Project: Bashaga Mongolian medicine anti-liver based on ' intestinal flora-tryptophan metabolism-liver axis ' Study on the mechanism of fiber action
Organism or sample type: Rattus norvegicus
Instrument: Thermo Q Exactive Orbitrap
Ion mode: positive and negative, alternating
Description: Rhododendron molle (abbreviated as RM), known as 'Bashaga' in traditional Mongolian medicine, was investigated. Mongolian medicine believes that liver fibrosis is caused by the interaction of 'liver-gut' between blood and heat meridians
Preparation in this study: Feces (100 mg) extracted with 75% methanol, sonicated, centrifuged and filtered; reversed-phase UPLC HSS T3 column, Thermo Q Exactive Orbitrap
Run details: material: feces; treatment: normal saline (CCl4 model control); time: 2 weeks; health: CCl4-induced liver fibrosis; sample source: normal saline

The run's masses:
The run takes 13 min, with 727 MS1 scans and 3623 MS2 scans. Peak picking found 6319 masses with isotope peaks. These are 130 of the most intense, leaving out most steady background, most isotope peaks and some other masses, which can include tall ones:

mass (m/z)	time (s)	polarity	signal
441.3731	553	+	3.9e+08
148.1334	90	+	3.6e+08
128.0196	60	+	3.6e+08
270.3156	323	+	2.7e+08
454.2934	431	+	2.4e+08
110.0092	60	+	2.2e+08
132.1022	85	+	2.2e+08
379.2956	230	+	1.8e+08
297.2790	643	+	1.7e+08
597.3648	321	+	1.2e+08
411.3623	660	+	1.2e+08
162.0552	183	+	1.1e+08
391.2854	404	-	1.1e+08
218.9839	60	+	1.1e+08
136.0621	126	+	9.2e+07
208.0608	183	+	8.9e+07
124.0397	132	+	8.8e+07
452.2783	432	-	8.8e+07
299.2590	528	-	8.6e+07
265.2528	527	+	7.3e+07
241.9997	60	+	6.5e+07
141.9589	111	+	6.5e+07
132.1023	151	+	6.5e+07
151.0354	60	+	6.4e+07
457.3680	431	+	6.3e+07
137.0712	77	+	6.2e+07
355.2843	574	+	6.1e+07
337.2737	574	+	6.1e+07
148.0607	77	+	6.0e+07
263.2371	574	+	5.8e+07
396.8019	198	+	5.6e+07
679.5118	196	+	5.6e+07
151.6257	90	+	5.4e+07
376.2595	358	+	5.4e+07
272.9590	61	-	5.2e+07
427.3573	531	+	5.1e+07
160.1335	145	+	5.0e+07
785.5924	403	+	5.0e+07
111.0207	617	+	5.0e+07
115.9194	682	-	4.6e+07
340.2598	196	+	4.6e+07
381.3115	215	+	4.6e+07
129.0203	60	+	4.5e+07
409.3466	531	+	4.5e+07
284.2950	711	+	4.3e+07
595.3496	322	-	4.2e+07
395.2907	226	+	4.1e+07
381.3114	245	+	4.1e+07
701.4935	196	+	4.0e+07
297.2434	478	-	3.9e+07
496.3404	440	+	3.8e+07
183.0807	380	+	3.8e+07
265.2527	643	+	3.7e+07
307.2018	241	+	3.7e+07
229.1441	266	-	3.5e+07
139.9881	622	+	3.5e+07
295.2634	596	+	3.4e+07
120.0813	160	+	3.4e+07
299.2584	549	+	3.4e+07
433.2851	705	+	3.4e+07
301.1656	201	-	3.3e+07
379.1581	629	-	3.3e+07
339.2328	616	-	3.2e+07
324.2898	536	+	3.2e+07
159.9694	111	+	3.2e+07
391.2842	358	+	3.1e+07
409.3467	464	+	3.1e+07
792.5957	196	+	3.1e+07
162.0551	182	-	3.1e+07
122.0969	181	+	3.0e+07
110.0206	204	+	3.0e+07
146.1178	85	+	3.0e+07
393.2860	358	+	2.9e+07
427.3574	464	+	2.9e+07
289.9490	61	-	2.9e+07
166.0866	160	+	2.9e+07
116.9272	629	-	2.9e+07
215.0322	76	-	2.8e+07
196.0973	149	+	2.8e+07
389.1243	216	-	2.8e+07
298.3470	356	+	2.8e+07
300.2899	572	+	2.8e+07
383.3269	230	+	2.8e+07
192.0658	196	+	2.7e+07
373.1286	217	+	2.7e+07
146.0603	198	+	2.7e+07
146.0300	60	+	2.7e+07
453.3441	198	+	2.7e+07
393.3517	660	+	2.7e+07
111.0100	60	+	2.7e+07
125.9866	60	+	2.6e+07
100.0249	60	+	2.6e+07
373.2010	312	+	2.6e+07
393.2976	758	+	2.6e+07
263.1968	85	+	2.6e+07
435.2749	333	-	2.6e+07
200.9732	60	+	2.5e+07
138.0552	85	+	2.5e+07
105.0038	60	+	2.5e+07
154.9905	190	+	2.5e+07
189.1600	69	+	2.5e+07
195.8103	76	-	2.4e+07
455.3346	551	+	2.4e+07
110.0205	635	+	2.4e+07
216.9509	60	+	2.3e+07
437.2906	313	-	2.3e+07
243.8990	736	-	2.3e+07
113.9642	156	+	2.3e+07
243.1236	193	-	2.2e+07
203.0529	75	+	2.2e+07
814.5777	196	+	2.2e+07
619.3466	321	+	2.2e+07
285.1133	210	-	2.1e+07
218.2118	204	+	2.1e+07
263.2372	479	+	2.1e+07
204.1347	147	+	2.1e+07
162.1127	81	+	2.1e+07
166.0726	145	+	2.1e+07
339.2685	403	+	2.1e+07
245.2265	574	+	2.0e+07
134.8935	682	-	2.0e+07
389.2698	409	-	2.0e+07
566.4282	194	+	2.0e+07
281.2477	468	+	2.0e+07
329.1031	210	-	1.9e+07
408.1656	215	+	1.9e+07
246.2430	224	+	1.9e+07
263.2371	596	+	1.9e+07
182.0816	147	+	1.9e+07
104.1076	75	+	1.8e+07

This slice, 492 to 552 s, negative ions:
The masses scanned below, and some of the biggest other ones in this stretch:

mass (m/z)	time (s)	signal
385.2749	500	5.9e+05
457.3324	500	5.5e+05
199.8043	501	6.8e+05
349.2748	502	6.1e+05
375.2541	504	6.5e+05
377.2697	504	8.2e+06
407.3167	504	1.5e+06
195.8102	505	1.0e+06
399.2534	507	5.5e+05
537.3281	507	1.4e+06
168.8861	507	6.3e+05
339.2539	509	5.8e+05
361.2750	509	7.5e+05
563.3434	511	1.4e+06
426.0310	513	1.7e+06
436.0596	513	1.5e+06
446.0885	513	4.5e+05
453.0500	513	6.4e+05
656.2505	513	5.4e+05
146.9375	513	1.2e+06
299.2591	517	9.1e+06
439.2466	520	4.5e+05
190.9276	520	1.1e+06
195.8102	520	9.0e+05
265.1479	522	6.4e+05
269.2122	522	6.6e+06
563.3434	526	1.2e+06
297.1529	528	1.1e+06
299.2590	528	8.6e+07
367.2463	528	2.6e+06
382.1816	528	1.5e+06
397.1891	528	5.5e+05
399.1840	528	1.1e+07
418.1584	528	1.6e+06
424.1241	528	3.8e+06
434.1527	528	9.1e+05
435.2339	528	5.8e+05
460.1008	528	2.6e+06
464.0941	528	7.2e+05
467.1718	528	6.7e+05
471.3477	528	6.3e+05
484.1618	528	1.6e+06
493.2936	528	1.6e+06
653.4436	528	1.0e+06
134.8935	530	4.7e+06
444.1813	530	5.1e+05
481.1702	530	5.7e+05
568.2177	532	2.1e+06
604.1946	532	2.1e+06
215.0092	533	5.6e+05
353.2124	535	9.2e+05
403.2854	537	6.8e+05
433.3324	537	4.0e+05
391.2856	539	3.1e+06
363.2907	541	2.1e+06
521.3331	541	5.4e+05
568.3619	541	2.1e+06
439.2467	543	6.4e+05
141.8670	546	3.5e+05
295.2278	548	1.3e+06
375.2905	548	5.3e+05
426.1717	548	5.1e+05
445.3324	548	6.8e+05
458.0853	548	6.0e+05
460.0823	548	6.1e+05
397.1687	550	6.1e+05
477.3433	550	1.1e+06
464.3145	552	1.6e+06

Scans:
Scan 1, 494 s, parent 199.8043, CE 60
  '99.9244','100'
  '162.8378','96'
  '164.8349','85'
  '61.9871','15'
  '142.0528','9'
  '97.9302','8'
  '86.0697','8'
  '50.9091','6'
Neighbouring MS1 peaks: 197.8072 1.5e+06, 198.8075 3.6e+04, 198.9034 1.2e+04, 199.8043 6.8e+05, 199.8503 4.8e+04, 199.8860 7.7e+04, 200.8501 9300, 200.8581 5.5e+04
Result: Likely inorganic or metal-containing ion.

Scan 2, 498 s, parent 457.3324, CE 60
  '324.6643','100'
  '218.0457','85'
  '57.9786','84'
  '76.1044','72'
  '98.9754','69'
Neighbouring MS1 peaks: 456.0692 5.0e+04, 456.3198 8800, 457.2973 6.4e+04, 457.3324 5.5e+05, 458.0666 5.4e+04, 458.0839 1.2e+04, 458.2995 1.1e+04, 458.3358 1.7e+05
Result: Ion formula probably C29H45O4-. Some main peaks are unassigned, so the spectrum may be mixed.

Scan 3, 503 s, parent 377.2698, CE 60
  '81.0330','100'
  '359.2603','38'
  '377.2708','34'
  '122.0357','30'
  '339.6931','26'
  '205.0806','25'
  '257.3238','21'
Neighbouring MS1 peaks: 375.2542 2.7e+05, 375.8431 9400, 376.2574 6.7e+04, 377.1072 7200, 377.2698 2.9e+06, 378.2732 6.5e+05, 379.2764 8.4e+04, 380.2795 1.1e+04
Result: Ion formula probably C23H37O4-. Some main peaks are unassigned, so the spectrum may be mixed.

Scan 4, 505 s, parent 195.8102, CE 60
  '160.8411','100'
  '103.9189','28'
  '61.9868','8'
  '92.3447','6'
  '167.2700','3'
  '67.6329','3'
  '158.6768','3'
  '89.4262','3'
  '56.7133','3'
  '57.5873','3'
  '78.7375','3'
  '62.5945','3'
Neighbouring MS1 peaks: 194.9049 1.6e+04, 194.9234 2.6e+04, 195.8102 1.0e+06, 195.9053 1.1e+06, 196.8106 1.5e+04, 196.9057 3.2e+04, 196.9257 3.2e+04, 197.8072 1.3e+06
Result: Likely inorganic or metal-containing ion. This scan alone may not settle the call. The spectrum may be mixed.

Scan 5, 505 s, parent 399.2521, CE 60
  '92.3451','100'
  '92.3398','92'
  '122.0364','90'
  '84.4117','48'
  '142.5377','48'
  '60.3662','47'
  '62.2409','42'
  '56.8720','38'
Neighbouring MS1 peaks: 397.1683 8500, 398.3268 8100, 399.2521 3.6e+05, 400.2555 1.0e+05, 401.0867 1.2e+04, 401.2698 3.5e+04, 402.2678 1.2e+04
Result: Composition C23H36NaO4-; not identified further. This ion alone may not settle the call. Some main peaks are unassigned, so the spectrum may be mixed.

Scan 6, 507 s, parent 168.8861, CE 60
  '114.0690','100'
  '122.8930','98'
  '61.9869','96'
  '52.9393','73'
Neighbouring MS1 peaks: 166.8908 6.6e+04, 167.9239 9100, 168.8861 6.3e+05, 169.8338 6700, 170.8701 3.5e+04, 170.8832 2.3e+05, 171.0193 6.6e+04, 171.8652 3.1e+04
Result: Likely inorganic or metal-containing ion.

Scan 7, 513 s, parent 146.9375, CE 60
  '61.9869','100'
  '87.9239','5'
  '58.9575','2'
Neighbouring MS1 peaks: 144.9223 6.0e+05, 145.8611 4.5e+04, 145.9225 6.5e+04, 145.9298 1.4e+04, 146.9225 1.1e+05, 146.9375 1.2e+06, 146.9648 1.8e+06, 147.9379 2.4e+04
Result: Likely inorganic or metal-containing ion. The spectrum may be mixed.

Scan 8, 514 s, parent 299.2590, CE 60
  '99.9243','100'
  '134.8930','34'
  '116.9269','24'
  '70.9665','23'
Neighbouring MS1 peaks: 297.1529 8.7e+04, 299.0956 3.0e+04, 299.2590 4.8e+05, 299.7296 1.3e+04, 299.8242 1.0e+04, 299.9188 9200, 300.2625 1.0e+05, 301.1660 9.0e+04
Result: Ion formula probably C18H35O3-. Some main peaks are unassigned, so the spectrum may be mixed.

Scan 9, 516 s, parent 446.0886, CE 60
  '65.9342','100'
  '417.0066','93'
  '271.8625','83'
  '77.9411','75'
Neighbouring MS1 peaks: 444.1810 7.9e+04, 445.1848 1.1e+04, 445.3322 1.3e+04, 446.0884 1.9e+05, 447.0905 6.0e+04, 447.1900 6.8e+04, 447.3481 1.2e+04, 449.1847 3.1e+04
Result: Likely inorganic or metal-containing ion.

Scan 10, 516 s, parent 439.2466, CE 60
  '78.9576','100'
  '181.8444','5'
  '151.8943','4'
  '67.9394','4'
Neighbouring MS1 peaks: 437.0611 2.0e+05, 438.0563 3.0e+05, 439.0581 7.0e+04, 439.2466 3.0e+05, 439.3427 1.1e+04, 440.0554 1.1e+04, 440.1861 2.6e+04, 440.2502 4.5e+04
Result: Ion formula probably C20H40O8P-. This scan alone may not settle the call.

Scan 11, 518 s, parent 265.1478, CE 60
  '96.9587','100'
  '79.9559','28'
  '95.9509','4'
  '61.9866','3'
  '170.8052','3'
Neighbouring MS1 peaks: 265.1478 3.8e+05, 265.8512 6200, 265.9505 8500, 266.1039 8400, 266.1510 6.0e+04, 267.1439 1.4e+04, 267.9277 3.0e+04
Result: Ion formula probably C12H25O4S-. This scan alone may not settle the call.

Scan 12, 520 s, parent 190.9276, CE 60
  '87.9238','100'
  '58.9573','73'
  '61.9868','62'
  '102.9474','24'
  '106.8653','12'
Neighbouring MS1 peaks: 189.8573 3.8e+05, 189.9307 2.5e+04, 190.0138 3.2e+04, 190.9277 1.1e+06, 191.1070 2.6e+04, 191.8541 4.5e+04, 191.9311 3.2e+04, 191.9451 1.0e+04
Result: Likely inorganic or metal-containing ion.

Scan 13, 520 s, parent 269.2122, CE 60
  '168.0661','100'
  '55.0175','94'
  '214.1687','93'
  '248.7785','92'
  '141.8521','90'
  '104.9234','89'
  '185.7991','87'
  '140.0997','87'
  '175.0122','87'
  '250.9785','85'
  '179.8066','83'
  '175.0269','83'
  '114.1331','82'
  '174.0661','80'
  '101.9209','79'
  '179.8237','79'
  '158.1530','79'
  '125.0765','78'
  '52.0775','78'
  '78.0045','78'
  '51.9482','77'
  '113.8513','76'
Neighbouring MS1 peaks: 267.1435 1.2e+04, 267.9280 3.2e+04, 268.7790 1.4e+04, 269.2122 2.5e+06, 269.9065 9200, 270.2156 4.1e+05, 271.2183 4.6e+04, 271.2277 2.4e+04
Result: Ion formula probably C16H29O3-. Some main peaks are unassigned, so the spectrum may be mixed.

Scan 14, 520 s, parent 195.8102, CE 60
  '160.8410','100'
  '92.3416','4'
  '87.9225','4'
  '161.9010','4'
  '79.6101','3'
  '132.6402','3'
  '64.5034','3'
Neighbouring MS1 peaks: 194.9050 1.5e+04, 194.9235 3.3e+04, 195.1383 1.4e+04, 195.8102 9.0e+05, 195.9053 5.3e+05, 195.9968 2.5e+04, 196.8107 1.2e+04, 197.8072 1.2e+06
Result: Likely inorganic or metal-containing ion. This scan alone may not settle the call.

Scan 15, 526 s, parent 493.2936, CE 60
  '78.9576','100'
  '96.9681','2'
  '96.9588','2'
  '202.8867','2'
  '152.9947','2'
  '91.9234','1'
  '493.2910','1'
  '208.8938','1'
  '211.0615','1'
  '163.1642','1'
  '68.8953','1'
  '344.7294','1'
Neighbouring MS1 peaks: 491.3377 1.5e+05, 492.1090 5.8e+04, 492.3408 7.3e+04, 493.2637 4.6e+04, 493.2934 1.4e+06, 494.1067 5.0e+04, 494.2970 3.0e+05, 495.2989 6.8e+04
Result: Ion formula probably C24H46O8P-. This scan alone may not settle the call.

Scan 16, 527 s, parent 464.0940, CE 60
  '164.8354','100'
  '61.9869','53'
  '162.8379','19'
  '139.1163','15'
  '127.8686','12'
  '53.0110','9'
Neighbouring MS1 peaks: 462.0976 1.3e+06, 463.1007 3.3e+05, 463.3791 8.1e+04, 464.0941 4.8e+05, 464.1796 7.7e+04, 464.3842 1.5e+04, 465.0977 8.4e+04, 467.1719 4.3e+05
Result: Likely inorganic or metal-containing ion.

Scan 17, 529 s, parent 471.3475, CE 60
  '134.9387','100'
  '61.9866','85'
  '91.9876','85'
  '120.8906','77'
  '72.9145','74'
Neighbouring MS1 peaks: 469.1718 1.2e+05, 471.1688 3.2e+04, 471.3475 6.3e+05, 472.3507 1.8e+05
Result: Composition C30H47O4-; not identified further. This scan alone may not settle the call. Some main peaks are unassigned, so the spectrum may be mixed.

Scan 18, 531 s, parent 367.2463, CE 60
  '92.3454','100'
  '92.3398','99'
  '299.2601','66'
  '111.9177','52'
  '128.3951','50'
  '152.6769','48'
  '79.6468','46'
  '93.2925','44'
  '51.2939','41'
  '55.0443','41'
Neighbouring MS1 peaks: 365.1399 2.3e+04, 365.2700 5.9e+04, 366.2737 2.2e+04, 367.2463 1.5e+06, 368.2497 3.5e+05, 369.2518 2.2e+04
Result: Ion formula probably C19H36NaO5-. This ion alone may not settle the call. Some main peaks are unassigned, so the spectrum may be mixed.

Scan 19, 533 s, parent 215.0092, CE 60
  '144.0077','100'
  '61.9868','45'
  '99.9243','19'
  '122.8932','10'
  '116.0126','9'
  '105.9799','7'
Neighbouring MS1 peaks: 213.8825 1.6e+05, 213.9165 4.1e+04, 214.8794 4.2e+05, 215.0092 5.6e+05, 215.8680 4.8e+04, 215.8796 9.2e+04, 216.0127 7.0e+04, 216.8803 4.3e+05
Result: Likely inorganic or metal-containing ion.

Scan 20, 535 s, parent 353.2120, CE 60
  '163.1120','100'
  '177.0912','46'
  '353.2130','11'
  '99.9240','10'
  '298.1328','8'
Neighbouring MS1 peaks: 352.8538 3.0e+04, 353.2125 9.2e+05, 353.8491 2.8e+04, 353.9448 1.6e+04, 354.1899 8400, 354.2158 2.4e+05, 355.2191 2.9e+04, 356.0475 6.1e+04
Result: C23H29O3-; most likely C23H30O3 as [M-H]-. No structure assigned.

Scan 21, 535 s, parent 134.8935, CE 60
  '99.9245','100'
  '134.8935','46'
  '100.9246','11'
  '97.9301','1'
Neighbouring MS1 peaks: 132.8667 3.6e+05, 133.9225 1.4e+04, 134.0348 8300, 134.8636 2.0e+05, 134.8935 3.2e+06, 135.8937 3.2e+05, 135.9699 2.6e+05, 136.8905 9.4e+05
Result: Likely inorganic or metal-containing ion. This scan alone may not settle the call.

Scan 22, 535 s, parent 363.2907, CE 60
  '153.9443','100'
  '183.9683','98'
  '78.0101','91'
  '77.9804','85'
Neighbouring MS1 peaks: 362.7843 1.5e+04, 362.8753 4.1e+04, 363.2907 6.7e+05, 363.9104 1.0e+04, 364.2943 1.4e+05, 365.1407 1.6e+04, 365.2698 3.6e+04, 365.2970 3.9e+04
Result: Ion formula probably C23H39O3-. Some main peaks are unassigned, so the spectrum may be mixed.

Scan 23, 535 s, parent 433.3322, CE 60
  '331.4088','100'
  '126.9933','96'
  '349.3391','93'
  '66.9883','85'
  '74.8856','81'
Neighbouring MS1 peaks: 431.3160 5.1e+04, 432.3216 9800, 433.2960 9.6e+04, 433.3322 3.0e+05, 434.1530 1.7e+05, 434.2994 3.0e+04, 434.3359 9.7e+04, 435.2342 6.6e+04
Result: Ion formula probably C27H45O4-. This ion alone may not settle the call. Some main peaks are unassigned, so the spectrum may be mixed.

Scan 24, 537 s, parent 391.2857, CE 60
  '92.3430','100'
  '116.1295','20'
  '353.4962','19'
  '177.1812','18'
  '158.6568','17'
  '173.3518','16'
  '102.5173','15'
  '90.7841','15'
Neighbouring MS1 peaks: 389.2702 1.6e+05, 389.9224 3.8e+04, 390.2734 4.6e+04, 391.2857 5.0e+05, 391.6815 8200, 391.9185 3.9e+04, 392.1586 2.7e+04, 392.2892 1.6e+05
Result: Ion formula probably C24H39O4-. This scan alone may not settle the call. Some main peaks are unassigned, so the spectrum may be mixed.

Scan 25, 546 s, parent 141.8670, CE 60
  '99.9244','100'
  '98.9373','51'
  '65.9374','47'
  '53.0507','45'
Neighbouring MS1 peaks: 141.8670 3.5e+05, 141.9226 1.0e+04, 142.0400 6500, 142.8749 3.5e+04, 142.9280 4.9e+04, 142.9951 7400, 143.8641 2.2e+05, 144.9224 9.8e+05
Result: Likely inorganic or metal-containing ion.

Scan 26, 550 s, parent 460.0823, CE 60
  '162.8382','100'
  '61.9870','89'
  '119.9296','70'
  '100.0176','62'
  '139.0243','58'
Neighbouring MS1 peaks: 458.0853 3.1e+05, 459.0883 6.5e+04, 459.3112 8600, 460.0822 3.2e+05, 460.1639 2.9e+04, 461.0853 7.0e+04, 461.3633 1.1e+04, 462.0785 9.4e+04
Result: Likely inorganic or metal-containing ion.

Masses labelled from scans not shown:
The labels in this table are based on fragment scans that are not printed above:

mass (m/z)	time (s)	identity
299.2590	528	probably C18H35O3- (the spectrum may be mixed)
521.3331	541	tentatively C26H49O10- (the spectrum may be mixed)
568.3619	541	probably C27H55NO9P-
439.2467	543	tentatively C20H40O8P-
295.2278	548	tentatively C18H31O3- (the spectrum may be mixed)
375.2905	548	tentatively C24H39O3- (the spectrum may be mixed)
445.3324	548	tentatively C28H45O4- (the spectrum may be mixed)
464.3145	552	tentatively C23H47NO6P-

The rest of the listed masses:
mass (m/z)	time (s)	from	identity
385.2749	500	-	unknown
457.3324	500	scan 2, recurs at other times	tentatively C29H45O4- (the spectrum may be mixed) (perhaps background, or a peak's tail)
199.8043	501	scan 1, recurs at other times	probably an inorganic or metal-containing ion (perhaps background, or a peak's tail)
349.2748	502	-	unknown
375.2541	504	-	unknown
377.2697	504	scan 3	tentatively C23H37O4- (the spectrum may be mixed)
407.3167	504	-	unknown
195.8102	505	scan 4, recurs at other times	probably an inorganic or metal-containing ion (perhaps background, or a peak's tail)
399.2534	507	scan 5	probably C23H36NaO4- (the spectrum may be mixed)
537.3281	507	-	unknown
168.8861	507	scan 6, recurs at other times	probably an inorganic or metal-containing ion (perhaps background, or a peak's tail)
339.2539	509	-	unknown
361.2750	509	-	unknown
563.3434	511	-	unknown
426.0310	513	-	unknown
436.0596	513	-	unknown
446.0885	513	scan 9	probably an inorganic or metal-containing ion
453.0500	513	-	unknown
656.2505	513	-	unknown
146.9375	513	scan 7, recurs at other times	probably an inorganic or metal-containing ion (perhaps background, or a peak's tail)
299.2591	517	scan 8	tentatively C18H35O3- (the spectrum may be mixed)
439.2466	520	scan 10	tentatively C20H40O8P-
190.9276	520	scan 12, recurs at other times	probably an inorganic or metal-containing ion (perhaps background, or a peak's tail)
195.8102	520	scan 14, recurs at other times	probably an inorganic or metal-containing ion (perhaps background, or a peak's tail)
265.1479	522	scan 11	tentatively C12H25O4S-
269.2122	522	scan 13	tentatively C16H29O3- (the spectrum may be mixed)
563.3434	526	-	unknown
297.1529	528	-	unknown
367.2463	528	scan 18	tentatively C19H36NaO5- (the spectrum may be mixed)
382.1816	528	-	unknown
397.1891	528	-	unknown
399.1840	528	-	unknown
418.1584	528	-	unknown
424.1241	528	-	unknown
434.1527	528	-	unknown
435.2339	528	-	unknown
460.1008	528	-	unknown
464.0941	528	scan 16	probably an inorganic or metal-containing ion
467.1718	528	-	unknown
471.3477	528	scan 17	probably C30H47O4- (the spectrum may be mixed)
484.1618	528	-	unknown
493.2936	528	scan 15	tentatively C24H46O8P-
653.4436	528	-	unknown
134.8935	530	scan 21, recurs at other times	probably an inorganic or metal-containing ion (perhaps background, or a peak's tail)
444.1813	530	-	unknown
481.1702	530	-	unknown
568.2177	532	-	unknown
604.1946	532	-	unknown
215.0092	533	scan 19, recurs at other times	probably an inorganic or metal-containing ion (perhaps background, or a peak's tail)
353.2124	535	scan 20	probably C23H30O3 [M-H]-
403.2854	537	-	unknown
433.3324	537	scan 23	tentatively C27H45O4- (the spectrum may be mixed)
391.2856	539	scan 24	tentatively C24H39O4- (the spectrum may be mixed)
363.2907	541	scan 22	tentatively C23H39O3- (the spectrum may be mixed)
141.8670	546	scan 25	probably an inorganic or metal-containing ion
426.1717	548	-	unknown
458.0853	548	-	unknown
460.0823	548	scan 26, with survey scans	probably an isotope peak of 458.0853
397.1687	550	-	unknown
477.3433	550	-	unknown